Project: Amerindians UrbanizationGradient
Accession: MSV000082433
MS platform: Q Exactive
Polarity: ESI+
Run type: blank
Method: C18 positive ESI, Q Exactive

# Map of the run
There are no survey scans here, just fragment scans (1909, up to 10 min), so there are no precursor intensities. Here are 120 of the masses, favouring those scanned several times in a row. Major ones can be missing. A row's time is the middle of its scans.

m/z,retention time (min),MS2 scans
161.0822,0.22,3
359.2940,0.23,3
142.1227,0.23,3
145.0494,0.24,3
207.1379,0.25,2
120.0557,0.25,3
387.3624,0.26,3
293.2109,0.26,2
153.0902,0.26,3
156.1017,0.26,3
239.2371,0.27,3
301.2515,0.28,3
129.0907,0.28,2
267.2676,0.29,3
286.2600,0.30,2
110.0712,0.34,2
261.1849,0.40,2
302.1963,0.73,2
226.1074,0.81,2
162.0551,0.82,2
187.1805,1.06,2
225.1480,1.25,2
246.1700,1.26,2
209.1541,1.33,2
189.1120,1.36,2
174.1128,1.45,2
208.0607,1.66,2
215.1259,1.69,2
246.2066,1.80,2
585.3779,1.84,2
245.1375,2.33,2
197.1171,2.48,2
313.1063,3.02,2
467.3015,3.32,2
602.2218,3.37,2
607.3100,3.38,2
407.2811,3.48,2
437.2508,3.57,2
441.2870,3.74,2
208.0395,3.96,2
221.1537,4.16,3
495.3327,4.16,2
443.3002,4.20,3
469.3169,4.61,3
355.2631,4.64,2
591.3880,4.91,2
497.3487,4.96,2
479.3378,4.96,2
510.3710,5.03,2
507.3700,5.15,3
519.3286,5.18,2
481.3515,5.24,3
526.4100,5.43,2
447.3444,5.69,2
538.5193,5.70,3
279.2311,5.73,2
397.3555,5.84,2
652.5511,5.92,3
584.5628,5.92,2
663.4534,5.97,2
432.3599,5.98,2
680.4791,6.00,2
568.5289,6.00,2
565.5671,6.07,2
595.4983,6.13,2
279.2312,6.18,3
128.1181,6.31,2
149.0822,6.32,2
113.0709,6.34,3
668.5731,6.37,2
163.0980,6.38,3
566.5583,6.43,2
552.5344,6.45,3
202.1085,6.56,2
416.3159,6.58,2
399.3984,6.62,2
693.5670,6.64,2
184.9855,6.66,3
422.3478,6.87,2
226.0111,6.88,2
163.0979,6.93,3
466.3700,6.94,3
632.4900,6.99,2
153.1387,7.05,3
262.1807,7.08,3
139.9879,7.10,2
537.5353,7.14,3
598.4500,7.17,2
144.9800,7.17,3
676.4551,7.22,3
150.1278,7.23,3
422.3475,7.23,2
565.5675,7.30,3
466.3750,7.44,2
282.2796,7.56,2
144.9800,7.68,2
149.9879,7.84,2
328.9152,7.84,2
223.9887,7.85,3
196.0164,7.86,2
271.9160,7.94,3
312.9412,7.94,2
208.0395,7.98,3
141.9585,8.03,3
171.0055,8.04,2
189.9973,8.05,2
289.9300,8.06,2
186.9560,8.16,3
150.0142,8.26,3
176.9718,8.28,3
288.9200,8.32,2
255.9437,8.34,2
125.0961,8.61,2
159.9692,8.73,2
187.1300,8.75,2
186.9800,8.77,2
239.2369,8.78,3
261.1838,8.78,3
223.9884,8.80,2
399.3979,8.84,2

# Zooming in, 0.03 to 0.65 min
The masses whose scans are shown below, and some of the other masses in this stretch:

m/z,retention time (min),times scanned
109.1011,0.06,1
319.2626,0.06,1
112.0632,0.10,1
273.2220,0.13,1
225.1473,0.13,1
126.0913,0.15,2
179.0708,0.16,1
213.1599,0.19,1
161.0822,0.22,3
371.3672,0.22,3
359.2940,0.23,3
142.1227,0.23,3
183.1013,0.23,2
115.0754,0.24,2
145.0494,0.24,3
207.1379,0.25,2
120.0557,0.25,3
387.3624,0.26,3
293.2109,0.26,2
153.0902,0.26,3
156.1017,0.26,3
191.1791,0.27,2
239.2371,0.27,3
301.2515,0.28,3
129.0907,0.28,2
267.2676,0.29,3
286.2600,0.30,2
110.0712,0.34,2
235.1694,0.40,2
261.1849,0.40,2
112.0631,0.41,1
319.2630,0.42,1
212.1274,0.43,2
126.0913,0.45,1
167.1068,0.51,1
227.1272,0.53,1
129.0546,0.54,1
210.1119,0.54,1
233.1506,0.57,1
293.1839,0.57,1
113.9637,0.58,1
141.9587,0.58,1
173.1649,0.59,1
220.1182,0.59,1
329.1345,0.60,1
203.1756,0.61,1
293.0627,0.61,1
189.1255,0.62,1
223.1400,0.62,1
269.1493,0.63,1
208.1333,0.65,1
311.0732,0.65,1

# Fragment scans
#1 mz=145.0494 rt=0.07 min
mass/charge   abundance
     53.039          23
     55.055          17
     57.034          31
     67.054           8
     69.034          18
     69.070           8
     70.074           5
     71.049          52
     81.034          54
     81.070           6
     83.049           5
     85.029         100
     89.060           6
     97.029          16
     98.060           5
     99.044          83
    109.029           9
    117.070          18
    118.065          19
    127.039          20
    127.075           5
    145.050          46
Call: The ion is C6H9O4+. (p = 1.00).
Assigned peaks:
- m/z 53.039 C4H5+ (C2H4O4 lost)
- m/z 55.055 C4H7+ (C2H2O4 lost)
- m/z 57.034 C3H5O+ (C3H4O3 lost)
- m/z 67.054 C5H7+ (CH2O4 lost)
- m/z 69.034 C4H5O+ (C2H4O3 lost)
- m/z 71.049 C4H7O+ (C2H2O3 lost)
- m/z 81.034 C5H5O+ (CH2O2 + H2O lost)
- m/z 83.049 C5H7O+ (CH2O3 lost)
- m/z 85.029 C4H5O2+ (C2H4O2 lost)
- m/z 89.060 C4H9O2+ (C2O2 lost)
- m/z 97.029 C5H5O2+ (CH4O2 lost)
- m/z 99.044 C5H7O2+ (CH2O2 lost)
- m/z 109.029 C6H5O2+ (2 H2O lost)
- m/z 127.039 C6H7O3+ (H2O lost)
- m/z 145.050 C6H9O4+ (precursor)

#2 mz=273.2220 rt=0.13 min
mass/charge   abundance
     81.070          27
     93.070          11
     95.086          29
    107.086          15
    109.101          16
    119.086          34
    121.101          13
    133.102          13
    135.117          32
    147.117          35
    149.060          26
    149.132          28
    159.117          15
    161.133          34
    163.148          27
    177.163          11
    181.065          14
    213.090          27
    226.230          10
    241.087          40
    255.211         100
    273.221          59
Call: The ion is C19H29O+. (p = 1.00).
Assigned peaks:
- m/z 81.070 C6H9+ (C13H20O lost)
- m/z 93.070 C7H9+ (C12H20O lost)
- m/z 95.086 C7H11+ (C12H18O lost)
- m/z 107.086 C8H11+ (C11H18O lost)
- m/z 109.101 C8H13+ (C11H16O lost)
- m/z 119.086 C9H11+ (C10H18O lost)
- m/z 133.102 C10H13+ (C9H16O lost)
- m/z 135.117 C10H15+ (C9H14O lost)
- m/z 147.117 C11H15+ (C8H14O lost)
- m/z 149.132 C11H17+ (C8H12O lost)
- m/z 159.117 C12H15+ (C7H14O lost)
- m/z 161.133 C12H17+ (C7H12O lost)
- m/z 163.148 C12H19+ (C7H10O lost)
- m/z 177.163 C13H21+ (C6H8O lost)
- m/z 255.211 C19H27+ (H2O lost)
- m/z 273.221 C19H29O+ (precursor)

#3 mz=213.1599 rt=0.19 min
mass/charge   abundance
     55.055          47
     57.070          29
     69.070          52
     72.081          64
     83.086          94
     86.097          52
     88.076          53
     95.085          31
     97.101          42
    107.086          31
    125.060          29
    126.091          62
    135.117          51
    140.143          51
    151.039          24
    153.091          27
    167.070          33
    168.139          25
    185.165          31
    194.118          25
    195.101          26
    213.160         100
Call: Losses from the precursor: CO to 185.165, CH3NO to 168.139. Candidate ion formulas, none certain: C11H21N2O2+, score 0.88. Assuming C11H21N2O2+: peaks explained: 185.165 C10H21N2O+, 168.139 C10H18NO+, 153.091 C9H13O2+, 140.143 C9H18N+, 135.117 C10H15+, 126.091 C7H12NO+, 125.060 C7H9O2+, 107.086 C8H11+, 97.101 C7H13+, 95.085 C7H11+, 88.076 C4H10NO+, 86.097 C5H12N+, 83.086 C6H11+, 72.081 C4H10N+, 69.070 C5H9+, 57.070 C4H9+, 55.055 C4H7+.

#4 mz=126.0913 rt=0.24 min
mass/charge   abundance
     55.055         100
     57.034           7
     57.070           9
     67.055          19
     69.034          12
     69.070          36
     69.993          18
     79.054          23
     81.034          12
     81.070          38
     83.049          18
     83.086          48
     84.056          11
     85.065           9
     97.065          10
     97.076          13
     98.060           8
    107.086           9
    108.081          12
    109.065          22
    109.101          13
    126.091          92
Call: The ion is C7H12NO+. (p = 1.00).
Assigned peaks:
- m/z 55.055 C4H7+ (C3H5NO lost)
- m/z 57.034 C3H5O+ (C4H7N lost)
- m/z 57.070 C4H9+ (C3H3NO lost)
- m/z 67.055 C5H7+ (C2H5NO lost)
- m/z 69.034 C4H5O+ (C3H7N lost)
- m/z 69.070 C5H9+ (C2H3NO lost)
- m/z 79.054 C6H7+ (CH5NO lost)
- m/z 81.034 C5H5O+ (C2H7N lost)
- m/z 81.070 C6H9+ (CH3NO lost)
- m/z 83.049 C5H7O+ (C2H5N lost)
- m/z 83.086 C6H11+ (HNCO lost)
- m/z 85.065 C5H9O+ (C2H3N lost)
- m/z 97.065 C6H9O+ (CH3N lost)
- m/z 98.060 C5H8NO+ (C2H4 lost)
- m/z 108.081 C7H10N+ (H2O lost)
- m/z 109.065 C7H9O+ (NH3 lost)
- m/z 126.091 C7H12NO+ (precursor)

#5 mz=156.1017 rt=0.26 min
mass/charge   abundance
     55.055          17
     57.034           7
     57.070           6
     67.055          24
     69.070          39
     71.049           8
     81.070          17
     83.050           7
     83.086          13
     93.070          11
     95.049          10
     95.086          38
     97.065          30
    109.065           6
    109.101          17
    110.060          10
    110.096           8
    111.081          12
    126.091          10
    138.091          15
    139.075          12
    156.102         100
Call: The ion is C8H14NO2+. (p = 0.99).
Assigned peaks:
- m/z 55.055 C4H7+ (C4H7NO2 lost)
- m/z 57.034 C3H5O+ (C5H9NO lost)
- m/z 57.070 C4H9+ (C4H5NO2 lost)
- m/z 67.055 C5H7+ (C3H7NO2 lost)
- m/z 69.070 C5H9+ (C3H5NO2 lost)
- m/z 71.049 C4H7O+ (C4H7NO lost)
- m/z 81.070 C6H9+ (C2H5NO2 lost)
- m/z 83.050 C5H7O+ (C3H7NO lost)
- m/z 83.086 C6H11+ (C2H3NO2 lost)
- m/z 93.070 C7H9+ (CH5NO2 lost)
- m/z 95.049 C6H7O+ (C2H7NO lost)
- m/z 95.086 C7H11+ (CH3NO2 lost)
- m/z 97.065 C6H9O+ (C2H5NO lost)
- m/z 109.065 C7H9O+ (CH5NO lost)
- m/z 110.060 C6H8NO+ (C2H6O lost)
- m/z 110.096 C7H12N+ (CH2O2 lost)
- m/z 111.081 C7H11O+ (CH3NO lost)
- m/z 126.091 C7H12NO+ (CH2O lost)
- m/z 138.091 C8H12NO+ (H2O lost)
- m/z 139.075 C8H11O2+ (NH3 lost)
- m/z 156.102 C8H14NO2+ (precursor)

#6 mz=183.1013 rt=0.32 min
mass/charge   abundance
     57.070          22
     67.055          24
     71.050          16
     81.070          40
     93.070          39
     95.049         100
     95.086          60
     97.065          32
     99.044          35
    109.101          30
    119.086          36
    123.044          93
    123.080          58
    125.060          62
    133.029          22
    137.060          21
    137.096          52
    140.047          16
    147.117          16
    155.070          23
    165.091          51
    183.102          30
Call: The ion is C10H15O3+. (p = 1.00).
Assigned peaks:
- m/z 57.070 C4H9+ (C6H6O3 lost)
- m/z 67.055 C5H7+ (C5H8O3 lost)
- m/z 71.050 C4H7O+ (C6H8O2 lost)
- m/z 81.070 C6H9+ (C4H6O3 lost)
- m/z 93.070 C7H9+ (C3H6O3 lost)
- m/z 95.049 C6H7O+ (C4H8O2 lost)
- m/z 95.086 C7H11+ (C3H4O3 lost)
- m/z 97.065 C6H9O+ (C4H6O2 lost)
- m/z 99.044 C5H7O2+ (C5H8O lost)
- m/z 109.101 C8H13+ (C2H2O3 lost)
- m/z 119.086 C9H11+ (CH2O2 + H2O lost)
- m/z 123.044 C7H7O2+ (C3H8O lost)
- m/z 123.080 C8H11O+ (C2H4O2 lost)
- m/z 125.060 C7H9O2+ (C3H6O lost)
- m/z 137.060 C8H9O2+ (C2H6O lost)
- m/z 137.096 C9H13O+ (CH2O2 lost)
- m/z 140.047 C7H8O3+•
- m/z 155.070 C8H11O3+ (C2H4 lost)
- m/z 165.091 C10H13O2+ (H2O lost)
- m/z 183.102 C10H15O3+ (precursor)

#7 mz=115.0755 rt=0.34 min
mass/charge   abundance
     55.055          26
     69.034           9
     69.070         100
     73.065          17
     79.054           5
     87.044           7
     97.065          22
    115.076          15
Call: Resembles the [M+H]+ spectrum of Mevalolactone (CC1(O)CCOC(=O)C1, m/z 131.0703); the precursor differs by -O. Likely C6H10O2, observed as [M+H]+. Most simply one oxygen fewer (a deoxy form), position undetermined.
Assigned peaks:
- m/z 55.055 C4H7+ (C2H4O2 lost)
- m/z 69.034 C4H5O+ (C2H6O lost)
- m/z 69.070 C5H9+ (CH2O2 lost)
- m/z 73.065 C4H9O+ (C2H2O lost)
- m/z 79.054 C6H7+ (2 H2O lost)
- m/z 87.044 C4H7O2+ (C2H4 lost)
- m/z 97.065 C6H9O+ (H2O lost)
- m/z 115.076 C6H11O2+ (precursor)

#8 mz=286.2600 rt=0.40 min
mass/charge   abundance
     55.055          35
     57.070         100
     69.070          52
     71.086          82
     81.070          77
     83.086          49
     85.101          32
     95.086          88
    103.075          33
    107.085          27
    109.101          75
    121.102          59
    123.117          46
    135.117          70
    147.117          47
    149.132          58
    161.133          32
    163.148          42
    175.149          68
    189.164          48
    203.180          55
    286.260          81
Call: By mass alone: 85.101 C6H13+, 83.086 C6H11+, 81.070 C6H9+, 71.086 C5H11+, 69.070 C5H9+, 57.070 C4H9+, 55.055 C4H7+.

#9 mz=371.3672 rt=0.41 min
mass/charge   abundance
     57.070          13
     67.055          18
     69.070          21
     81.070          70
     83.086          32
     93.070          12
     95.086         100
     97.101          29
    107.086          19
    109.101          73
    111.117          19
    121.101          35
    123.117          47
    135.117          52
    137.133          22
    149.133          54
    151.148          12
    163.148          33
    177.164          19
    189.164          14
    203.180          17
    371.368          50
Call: The ion is C27H47+. (p = 1.00). Class: Steroids and steroid derivatives.
Assigned peaks:
- m/z 57.070 C4H9+
- m/z 67.055 C5H7+
- m/z 69.070 C5H9+
- m/z 81.070 C6H9+
- m/z 83.086 C6H11+
- m/z 93.070 C7H9+
- m/z 95.086 C7H11+
- m/z 97.101 C7H13+
- m/z 107.086 C8H11+
- m/z 109.101 C8H13+
- m/z 111.117 C8H15+
- m/z 123.117 C9H15+
- m/z 135.117 C10H15+
- m/z 137.133 C10H17+
- m/z 149.133 C11H17+
- m/z 151.148 C11H19+
- m/z 163.148 C12H19+
- m/z 177.164 C13H21+ (C14H26 lost)
- m/z 189.164 C14H21+ (C13H26 lost)
- m/z 203.180 C15H23+ (C12H24 lost)
- m/z 371.368 C27H47+ (precursor)

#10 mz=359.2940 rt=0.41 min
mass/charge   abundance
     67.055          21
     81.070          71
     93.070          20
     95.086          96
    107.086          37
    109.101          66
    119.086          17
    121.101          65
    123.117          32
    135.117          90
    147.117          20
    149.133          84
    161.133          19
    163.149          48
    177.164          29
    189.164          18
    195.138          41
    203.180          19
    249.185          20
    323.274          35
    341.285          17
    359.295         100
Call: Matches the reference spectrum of Lithocholic acid. Formula C24H40O3, ion [M+H-H2O]+, structure CC(CCC(=O)O)C1CCC2C3CCC4CC(O)CCC4(C)C3CCC12C. Compound class: Steroids and steroid derivatives.
Assigned peaks:
- m/z 67.055 C5H7+
- m/z 81.070 C6H9+
- m/z 93.070 C7H9+
- m/z 95.086 C7H11+
- m/z 107.086 C8H11+
- m/z 109.101 C8H13+
- m/z 119.086 C9H11+
- m/z 123.117 C9H15+
- m/z 135.117 C10H15+
- m/z 147.117 C11H15+
- m/z 149.133 C11H17+
- m/z 161.133 C12H17+ (C12H22O2 lost)
- m/z 163.149 C12H19+ (C12H20O2 lost)
- m/z 177.164 C13H21+ (C11H18O2 lost)
- m/z 189.164 C14H21+ (C10H18O2 lost)
- m/z 195.138 C12H19O2+ (C12H20 lost)
- m/z 203.180 C15H23+ (C9H16O2 lost)
- m/z 249.185 C16H25O2+ (C8H14 lost)
- m/z 323.274 C24H35+ (2 H2O lost)
- m/z 341.285 C24H37O+ (H2O lost)
- m/z 359.295 C24H39O2+ (precursor)

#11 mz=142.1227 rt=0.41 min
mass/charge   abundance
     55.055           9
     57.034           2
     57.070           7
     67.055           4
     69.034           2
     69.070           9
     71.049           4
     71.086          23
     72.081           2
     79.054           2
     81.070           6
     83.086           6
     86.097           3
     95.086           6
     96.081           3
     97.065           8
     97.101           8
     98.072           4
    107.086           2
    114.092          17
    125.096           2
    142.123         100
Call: The ion is C8H16NO+. (p = 0.99).
Assigned peaks:
- m/z 55.055 C4H7+ (C4H9NO lost)
- m/z 57.034 C3H5O+ (C5H11N lost)
- m/z 57.070 C4H9+ (C4H7NO lost)
- m/z 67.055 C5H7+ (C3H9NO lost)
- m/z 69.034 C4H5O+ (C4H11N lost)
- m/z 69.070 C5H9+ (C3H7NO lost)
- m/z 71.049 C4H7O+ (C4H9N lost)
- m/z 71.086 C5H11+ (C3H5NO lost)
- m/z 72.081 C4H10N+ (C4H6O lost)
- m/z 79.054 C6H7+
- m/z 81.070 C6H9+ (C2H7NO lost)
- m/z 83.086 C6H11+ (C2H5NO lost)
- m/z 86.097 C5H12N+ (C3H4O lost)
- m/z 95.086 C7H11+ (CH5NO lost)
- m/z 96.081 C6H10N+ (C2H6O lost)
- m/z 97.065 C6H9O+ (C2H7N lost)
- m/z 97.101 C7H13+ (CH3NO lost)
- m/z 107.086 C8H11+ (H2O + NH3 lost)
- m/z 114.092 C6H12NO+ (C2H4 lost)
- m/z 125.096 C8H13O+ (NH3 lost)
- m/z 142.123 C8H16NO+ (precursor)

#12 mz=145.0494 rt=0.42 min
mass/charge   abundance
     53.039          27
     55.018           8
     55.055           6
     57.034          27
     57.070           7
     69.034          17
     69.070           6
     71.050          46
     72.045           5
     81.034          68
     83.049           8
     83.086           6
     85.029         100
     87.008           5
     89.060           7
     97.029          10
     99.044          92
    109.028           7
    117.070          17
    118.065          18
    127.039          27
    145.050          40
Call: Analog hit: Monomethyl glutaric acid | COC(=O)CCCC(=O)O | [M+H-H2O]+ | delta +15.9949 | +O. That gives C6H9O4+. Treat the relationship as a lead only.
Assigned peaks:
- m/z 53.039 C4H5+ (C2H4O4 lost)
- m/z 55.018 C3H3O+ (C3H6O3 lost)
- m/z 55.055 C4H7+ (C2H2O4 lost)
- m/z 57.034 C3H5O+ (C3H4O3 lost)
- m/z 69.034 C4H5O+ (C2H4O3 lost)
- m/z 71.050 C4H7O+ (C2H2O3 lost)
- m/z 81.034 C5H5O+ (CH2O2 + H2O lost)
- m/z 83.049 C5H7O+ (CH2O3 lost)
- m/z 85.029 C4H5O2+ (C2H4O2 lost)
- m/z 97.029 C5H5O2+ (CH4O2 lost)
- m/z 99.044 C5H7O2+ (CH2O2 lost)
- m/z 127.039 C6H7O3+ (H2O lost)
- m/z 145.050 C6H9O4+ (precursor)

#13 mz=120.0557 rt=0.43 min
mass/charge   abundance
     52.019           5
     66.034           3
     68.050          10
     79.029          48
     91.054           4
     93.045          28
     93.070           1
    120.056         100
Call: The ion is C6H6N3+. (p = 1.00).
Assigned peaks:
- m/z 52.019 C3H2N+ (C3H4N2 lost)
- m/z 66.034 C4H4N+ (C2H2N2 lost)
- m/z 79.029 C4H3N2+ (C2H3N lost)
- m/z 93.045 C5H5N2+ (HCN lost)
- m/z 120.056 C6H6N3+ (precursor)

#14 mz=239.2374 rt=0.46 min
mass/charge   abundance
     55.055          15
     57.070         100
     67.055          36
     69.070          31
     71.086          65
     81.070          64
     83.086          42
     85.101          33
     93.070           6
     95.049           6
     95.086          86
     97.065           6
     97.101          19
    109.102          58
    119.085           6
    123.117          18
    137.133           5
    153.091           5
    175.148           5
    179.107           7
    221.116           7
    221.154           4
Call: The ion is C16H31O+. (p = 1.00). Class: Fatty Acyls.
Assigned peaks:
- m/z 55.055 C4H7+ (C12H24O lost)
- m/z 57.070 C4H9+ (C12H22O lost)
- m/z 67.055 C5H7+ (C11H24O lost)
- m/z 69.070 C5H9+ (C11H22O lost)
- m/z 71.086 C5H11+ (C11H20O lost)
- m/z 81.070 C6H9+ (C10H22O lost)
- m/z 83.086 C6H11+ (C10H20O lost)
- m/z 85.101 C6H13+ (C10H18O lost)
- m/z 93.070 C7H9+
- m/z 95.086 C7H11+ (C9H20O lost)
- m/z 97.065 C6H9O+ (C10H22 lost)
- m/z 97.101 C7H13+ (C9H18O lost)
- m/z 109.102 C8H13+ (C8H18O lost)
- m/z 123.117 C9H15+ (C7H16O lost)
- m/z 137.133 C10H17+ (C6H14O lost)

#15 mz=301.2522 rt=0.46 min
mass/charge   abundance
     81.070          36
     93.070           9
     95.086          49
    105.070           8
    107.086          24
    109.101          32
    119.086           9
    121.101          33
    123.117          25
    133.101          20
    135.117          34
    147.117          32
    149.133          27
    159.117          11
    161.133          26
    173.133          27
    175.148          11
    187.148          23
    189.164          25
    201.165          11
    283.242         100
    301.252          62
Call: The ion is C21H33O+. (p = 1.00). Class: Steroids and steroid derivatives.
Assigned peaks:
- m/z 81.070 C6H9+
- m/z 93.070 C7H9+
- m/z 95.086 C7H11+
- m/z 105.070 C8H9+ (C13H24O lost)
- m/z 107.086 C8H11+ (C13H22O lost)
- m/z 109.101 C8H13+ (C13H20O lost)
- m/z 119.086 C9H11+ (C12H22O lost)
- m/z 123.117 C9H15+ (C12H18O lost)
- m/z 133.101 C10H13+ (C11H20O lost)
- m/z 135.117 C10H15+ (C11H18O lost)
- m/z 147.117 C11H15+ (C10H18O lost)
- m/z 149.133 C11H17+ (C10H16O lost)
- m/z 159.117 C12H15+ (C9H18O lost)
- m/z 161.133 C12H17+ (C9H16O lost)
- m/z 173.133 C13H17+ (C8H16O lost)
- m/z 175.148 C13H19+ (C8H14O lost)
- m/z 187.148 C14H19+ (C7H14O lost)
- m/z 189.164 C14H21+ (C7H12O lost)
- m/z 201.165 C15H21+ (C6H12O lost)
- m/z 283.242 C21H31+ (H2O lost)
- m/z 301.252 C21H33O+ (precursor)

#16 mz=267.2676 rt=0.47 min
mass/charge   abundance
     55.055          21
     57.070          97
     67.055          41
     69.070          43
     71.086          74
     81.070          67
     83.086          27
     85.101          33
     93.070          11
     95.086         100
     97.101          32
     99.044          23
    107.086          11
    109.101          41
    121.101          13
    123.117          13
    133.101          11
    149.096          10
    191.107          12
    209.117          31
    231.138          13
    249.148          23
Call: The ion is C18H35O+. (p = 1.00).
Assigned peaks:
- m/z 55.055 C4H7+
- m/z 57.070 C4H9+
- m/z 67.055 C5H7+
- m/z 69.070 C5H9+ (C13H26O lost)
- m/z 71.086 C5H11+ (C13H24O lost)
- m/z 81.070 C6H9+ (C12H26O lost)
- m/z 83.086 C6H11+ (C12H24O lost)
- m/z 85.101 C6H13+ (C12H22O lost)
- m/z 93.070 C7H9+
- m/z 95.086 C7H11+ (C11H24O lost)
- m/z 97.101 C7H13+ (C11H22O lost)
- m/z 107.086 C8H11+
- m/z 109.101 C8H13+ (C10H22O lost)
- m/z 123.117 C9H15+ (C9H20O lost)

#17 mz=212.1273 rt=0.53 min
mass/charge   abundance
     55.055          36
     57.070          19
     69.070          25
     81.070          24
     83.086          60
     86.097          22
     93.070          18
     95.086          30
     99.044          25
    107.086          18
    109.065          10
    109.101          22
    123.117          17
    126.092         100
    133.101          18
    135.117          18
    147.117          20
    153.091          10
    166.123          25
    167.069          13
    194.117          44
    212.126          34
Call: The ion is C11H18NO3+. (p = 1.00).
Assigned peaks:
- m/z 55.055 C4H7+ (C7H11NO3 lost)
- m/z 57.070 C4H9+ (C7H9NO3 lost)
- m/z 69.070 C5H9+ (C6H9NO3 lost)
- m/z 81.070 C6H9+ (C5H9NO3 lost)
- m/z 83.086 C6H11+ (C5H7NO3 lost)
- m/z 86.097 C5H12N+ (C6H6O3 lost)
- m/z 93.070 C7H9+ (C4H9NO3 lost)
- m/z 95.086 C7H11+ (C4H7NO3 lost)
- m/z 99.044 C5H7O2+ (C6H11NO lost)
- m/z 107.086 C8H11+ (C3H7NO3 lost)
- m/z 109.065 C7H9O+ (C4H9NO2 lost)
- m/z 109.101 C8H13+ (C3H5NO3 lost)
- m/z 123.117 C9H15+ (C2H3NO3 lost)
- m/z 126.092 C7H12NO+ (C4H6O2 lost)
- m/z 133.101 C10H13+ (CH5NO3 lost)
- m/z 135.117 C10H15+ (CH3NO3 lost)
- m/z 153.091 C9H13O2+ (C2H5NO lost)
- m/z 166.123 C10H16NO+ (CH2O2 lost)
- m/z 167.069 C9H11O3+ (C2H7N lost)
- m/z 194.117 C11H16NO2+ (H2O lost)
- m/z 212.126 C11H18NO3+ (precursor)

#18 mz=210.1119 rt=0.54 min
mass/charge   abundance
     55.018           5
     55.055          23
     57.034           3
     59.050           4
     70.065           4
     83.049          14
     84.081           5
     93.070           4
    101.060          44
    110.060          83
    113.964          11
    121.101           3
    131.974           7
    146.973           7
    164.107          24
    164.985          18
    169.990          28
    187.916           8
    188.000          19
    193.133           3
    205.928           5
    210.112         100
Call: The ion is C11H16NO3+. (p = 0.99).
Possible structures for C11H15NO3 [M+H]+ (probability):
- 5-(4-methyl-2-oxo-1-pyridinyl)pentanoic acid, Cc1ccn(CCCCC(=O)O)c(=O)c1: 0.06
- 5-(3-methyl-2-oxo-1-pyridinyl)pentanoic acid, Cc1cccn(CCCCC(=O)O)c1=O: 0.04
- not listed: 0.90
Assigned peaks:
- m/z 55.018 C3H3O+ (C8H13NO2 lost)
- m/z 55.055 C4H7+ (C7H9NO3 lost)
- m/z 59.050 C3H7O+ (C8H9NO2 lost)
- m/z 70.065 C4H8N+ (C7H8O3 lost)
- m/z 83.049 C5H7O+ (C6H9NO2 lost)
- m/z 84.081 C5H10N+ (C6H6O3 lost)
- m/z 93.070 C7H9+ (C4H7NO3 lost)
- m/z 101.060 C5H9O2+ (C6H7NO lost)
- m/z 110.060 C6H8NO+ (C5H8O2 lost)
- m/z 164.107 C10H14NO+ (CH2O2 lost)
- m/z 210.112 C11H16NO3+ (precursor)

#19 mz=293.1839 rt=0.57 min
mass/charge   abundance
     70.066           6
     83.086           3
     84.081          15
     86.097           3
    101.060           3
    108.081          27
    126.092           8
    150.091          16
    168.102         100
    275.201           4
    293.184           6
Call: The ion is C16H25N2O3+. (p = 0.98).
Assigned peaks:
- m/z 70.066 C4H8N+
- m/z 84.081 C5H10N+
- m/z 108.081 C7H10N+ (C9H15NO3 lost)
- m/z 126.092 C7H12NO+ (C9H13NO2 lost)
- m/z 150.091 C9H12NO+ (C7H13NO2 lost)
- m/z 168.102 C9H14NO2+ (C7H11NO lost)
- m/z 293.184 C16H25N2O3+ (precursor)

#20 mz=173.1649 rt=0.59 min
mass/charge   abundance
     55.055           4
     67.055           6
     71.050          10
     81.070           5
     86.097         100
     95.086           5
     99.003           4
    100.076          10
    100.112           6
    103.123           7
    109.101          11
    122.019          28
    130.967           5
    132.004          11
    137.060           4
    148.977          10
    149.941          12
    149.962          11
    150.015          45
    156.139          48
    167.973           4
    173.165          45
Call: C9H21N2O+; most likely C9H20N2O as [M+H]+. No structure assigned. (p = 0.94). Class: Carboximidic acids and derivatives.
Possible structures for C9H20N2O [M+H]+ (probability):
- N-(5-aminopentyl)-2-methylpropanamide, CC(C)C(=O)NCCCCCN: 0.06
- N-(5-aminopentyl)butanamide, CCCC(=O)NCCCCCN (in silico): 0.04
- not listed: 0.90
Assigned peaks:
- m/z 55.055 C4H7+ (C5H14N2O lost)
- m/z 67.055 C5H7+
- m/z 71.050 C4H7O+ (C5H14N2 lost)
- m/z 81.070 C6H9+
- m/z 86.097 C5H12N+ (C4H9NO lost)
- m/z 95.086 C7H11+
- m/z 100.076 C5H10NO+ (C4H11N lost)
- m/z 100.112 C6H14N+ (C3H7NO lost)
- m/z 103.123 C5H15N2+ (C4H6O lost)
- m/z 109.101 C8H13+
- m/z 156.139 C9H18NO+ (NH3 lost)
- m/z 173.165 C9H21N2O+ (precursor)

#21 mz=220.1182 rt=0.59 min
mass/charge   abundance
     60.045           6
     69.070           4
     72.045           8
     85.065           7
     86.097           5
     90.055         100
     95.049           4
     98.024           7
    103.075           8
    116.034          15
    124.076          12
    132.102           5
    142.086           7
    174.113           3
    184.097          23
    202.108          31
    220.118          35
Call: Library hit: pantothenic acid; C9H17NO5; [M+H]+; CC(C)(CO)C(O)C(=O)NCCC(=O)O. No standard was run, so an isomer is possible.
Assigned peaks:
- m/z 69.070 C5H9+ (C4H9NO5 lost)
- m/z 72.045 C3H6NO+ (C6H12O4 lost)
- m/z 85.065 C5H9O+ (C4H9NO4 lost)
- m/z 86.097 C5H12N+ (C4H6O5 lost)
- m/z 90.055 C3H8NO2+ (C6H10O3 lost)
- m/z 95.049 C6H7O+
- m/z 98.024 C4H4NO2+
- m/z 103.075 C5H11O2+ (piece *C(O)C(C)(C)CO)
- m/z 116.034 C4H6NO3+ (piece *C(=O)NCCC(=O)O)
- m/z 124.076 C7H10NO+
- m/z 142.086 C7H12NO2+ (C2H6O3 lost)
- m/z 174.113 C8H16NO3+ (CH2O2 lost)
- m/z 184.097 C9H14NO3+ (2 H2O lost)
- m/z 202.108 C9H16NO4+ (H2O lost)
- m/z 220.118 C9H18NO5+ (precursor)

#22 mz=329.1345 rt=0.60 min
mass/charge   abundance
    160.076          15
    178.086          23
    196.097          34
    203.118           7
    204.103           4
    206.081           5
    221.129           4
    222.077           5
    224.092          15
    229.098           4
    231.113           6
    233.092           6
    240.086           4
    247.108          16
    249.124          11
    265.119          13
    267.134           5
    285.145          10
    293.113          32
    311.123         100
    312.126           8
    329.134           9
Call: C14H21N2O7+; most likely C14H20N2O7 as [M+H]+. No structure assigned. (p = 0.96).
Assigned peaks:
- m/z 160.076 C10H10NO+ (C4H11NO6 lost)
- m/z 178.086 C10H12NO2+ (C4H9NO5 lost)
- m/z 196.097 C10H14NO3+ (C4H7NO4 lost)
- m/z 203.118 C12H15N2O+ (C2H6O6 lost)
- m/z 206.081 C11H12NO3+ (C3H9NO4 lost)
- m/z 222.077 C11H12NO4+ (C3H9NO3 lost)
- m/z 224.092 C11H14NO4+ (C3H7NO3 lost)
- m/z 229.098 C13H13N2O2+
- m/z 231.113 C13H15N2O2+
- m/z 233.092 C12H13N2O3+
- m/z 240.086 C11H14NO5+ (C3H7NO2 lost)
- m/z 247.108 C13H15N2O3+
- m/z 249.124 C13H17N2O3+ (CH4O4 lost)
- m/z 265.119 C13H17N2O4+ (CH2O2 + H2O lost)
- m/z 267.134 C13H19N2O4+ (CH2O3 lost)
- m/z 285.145 C13H21N2O5+ (CO2 lost)
- m/z 293.113 C14H17N2O5+ (2 H2O lost)
- m/z 311.123 C14H19N2O6+ (H2O lost)
- m/z 329.134 C14H21N2O7+ (precursor)

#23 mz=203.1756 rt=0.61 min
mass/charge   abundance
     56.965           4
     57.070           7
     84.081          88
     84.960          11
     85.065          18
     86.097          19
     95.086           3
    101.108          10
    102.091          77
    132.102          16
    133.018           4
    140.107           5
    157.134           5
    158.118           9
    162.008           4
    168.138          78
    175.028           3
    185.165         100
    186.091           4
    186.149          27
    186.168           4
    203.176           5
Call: The ion is C10H23N2O2+. (p = 0.99).
Assigned peaks:
- m/z 57.070 C4H9+ (C6H14N2O2 lost)
- m/z 84.081 C5H10N+ (C5H13NO2 lost)
- m/z 85.065 C5H9O+ (C5H14N2O lost)
- m/z 86.097 C5H12N+ (C5H11NO2 lost)
- m/z 101.108 C5H13N2+ (C5H10O2 lost)
- m/z 102.091 C5H12NO+ (C5H11NO lost)
- m/z 132.102 C6H14NO2+ (C4H9N lost)
- m/z 140.107 C8H14NO+
- m/z 157.134 C8H17N2O+ (C2H6O lost)
- m/z 158.118 C8H16NO2+ (C2H7N lost)
- m/z 168.138 C10H18NO+ (H2O + NH3 lost)
- m/z 185.165 C10H21N2O+ (H2O lost)
- m/z 186.149 C10H20NO2+ (NH3 lost)
- m/z 203.176 C10H23N2O2+ (precursor)

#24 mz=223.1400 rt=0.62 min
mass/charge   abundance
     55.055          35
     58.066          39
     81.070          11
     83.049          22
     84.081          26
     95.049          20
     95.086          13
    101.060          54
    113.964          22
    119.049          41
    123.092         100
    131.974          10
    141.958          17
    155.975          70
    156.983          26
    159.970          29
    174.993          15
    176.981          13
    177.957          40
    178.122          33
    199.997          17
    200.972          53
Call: By mass alone: 95.086 C7H11+, 58.066 C3H8N+.

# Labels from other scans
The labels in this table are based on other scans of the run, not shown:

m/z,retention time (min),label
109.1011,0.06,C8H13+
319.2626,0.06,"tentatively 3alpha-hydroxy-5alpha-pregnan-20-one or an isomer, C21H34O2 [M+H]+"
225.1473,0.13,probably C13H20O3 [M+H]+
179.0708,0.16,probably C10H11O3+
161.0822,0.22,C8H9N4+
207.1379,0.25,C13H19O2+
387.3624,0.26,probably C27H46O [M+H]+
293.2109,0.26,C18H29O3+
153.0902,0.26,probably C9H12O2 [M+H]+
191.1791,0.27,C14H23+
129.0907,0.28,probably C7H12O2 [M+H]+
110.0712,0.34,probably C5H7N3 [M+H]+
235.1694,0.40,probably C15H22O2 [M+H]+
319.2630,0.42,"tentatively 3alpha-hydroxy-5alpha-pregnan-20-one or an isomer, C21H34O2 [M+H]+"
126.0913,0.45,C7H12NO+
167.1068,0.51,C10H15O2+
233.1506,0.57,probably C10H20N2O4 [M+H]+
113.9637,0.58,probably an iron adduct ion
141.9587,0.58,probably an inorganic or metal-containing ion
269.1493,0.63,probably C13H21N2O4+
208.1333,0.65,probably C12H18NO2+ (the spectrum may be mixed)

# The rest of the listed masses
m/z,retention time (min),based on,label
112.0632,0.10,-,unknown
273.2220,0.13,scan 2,C19H29O+
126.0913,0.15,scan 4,C7H12NO+
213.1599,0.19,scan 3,unknown
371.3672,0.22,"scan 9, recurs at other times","C27H47+ (perhaps background, or a peak's tail)"
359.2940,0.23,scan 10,"putatively Lithocholic acid, C24H40O3 [M+H-H2O]+"
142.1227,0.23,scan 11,C8H16NO+
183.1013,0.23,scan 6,C10H15O3+
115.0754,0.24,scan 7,probably C6H10O2 [M+H]+
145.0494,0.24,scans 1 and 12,C6H9O4+
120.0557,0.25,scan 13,C6H6N3+
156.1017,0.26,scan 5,C8H14NO2+
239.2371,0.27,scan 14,C16H31O+
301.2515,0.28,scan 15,C21H33O+
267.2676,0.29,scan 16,C18H35O+
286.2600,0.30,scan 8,unknown
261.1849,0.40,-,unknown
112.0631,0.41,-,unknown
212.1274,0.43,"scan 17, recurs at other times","C11H18NO3+ (perhaps background, or a peak's tail)"
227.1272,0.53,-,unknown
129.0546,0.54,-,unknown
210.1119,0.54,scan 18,C11H16NO3+
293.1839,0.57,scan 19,C16H25N2O3+
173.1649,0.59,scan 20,probably C9H20N2O [M+H]+
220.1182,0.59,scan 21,"putatively pantothenic acid, C9H17NO5 [M+H]+"
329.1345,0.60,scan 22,probably C14H20N2O7 [M+H]+
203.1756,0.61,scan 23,C10H23N2O2+
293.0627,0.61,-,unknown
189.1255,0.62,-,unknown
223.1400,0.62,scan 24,unknown
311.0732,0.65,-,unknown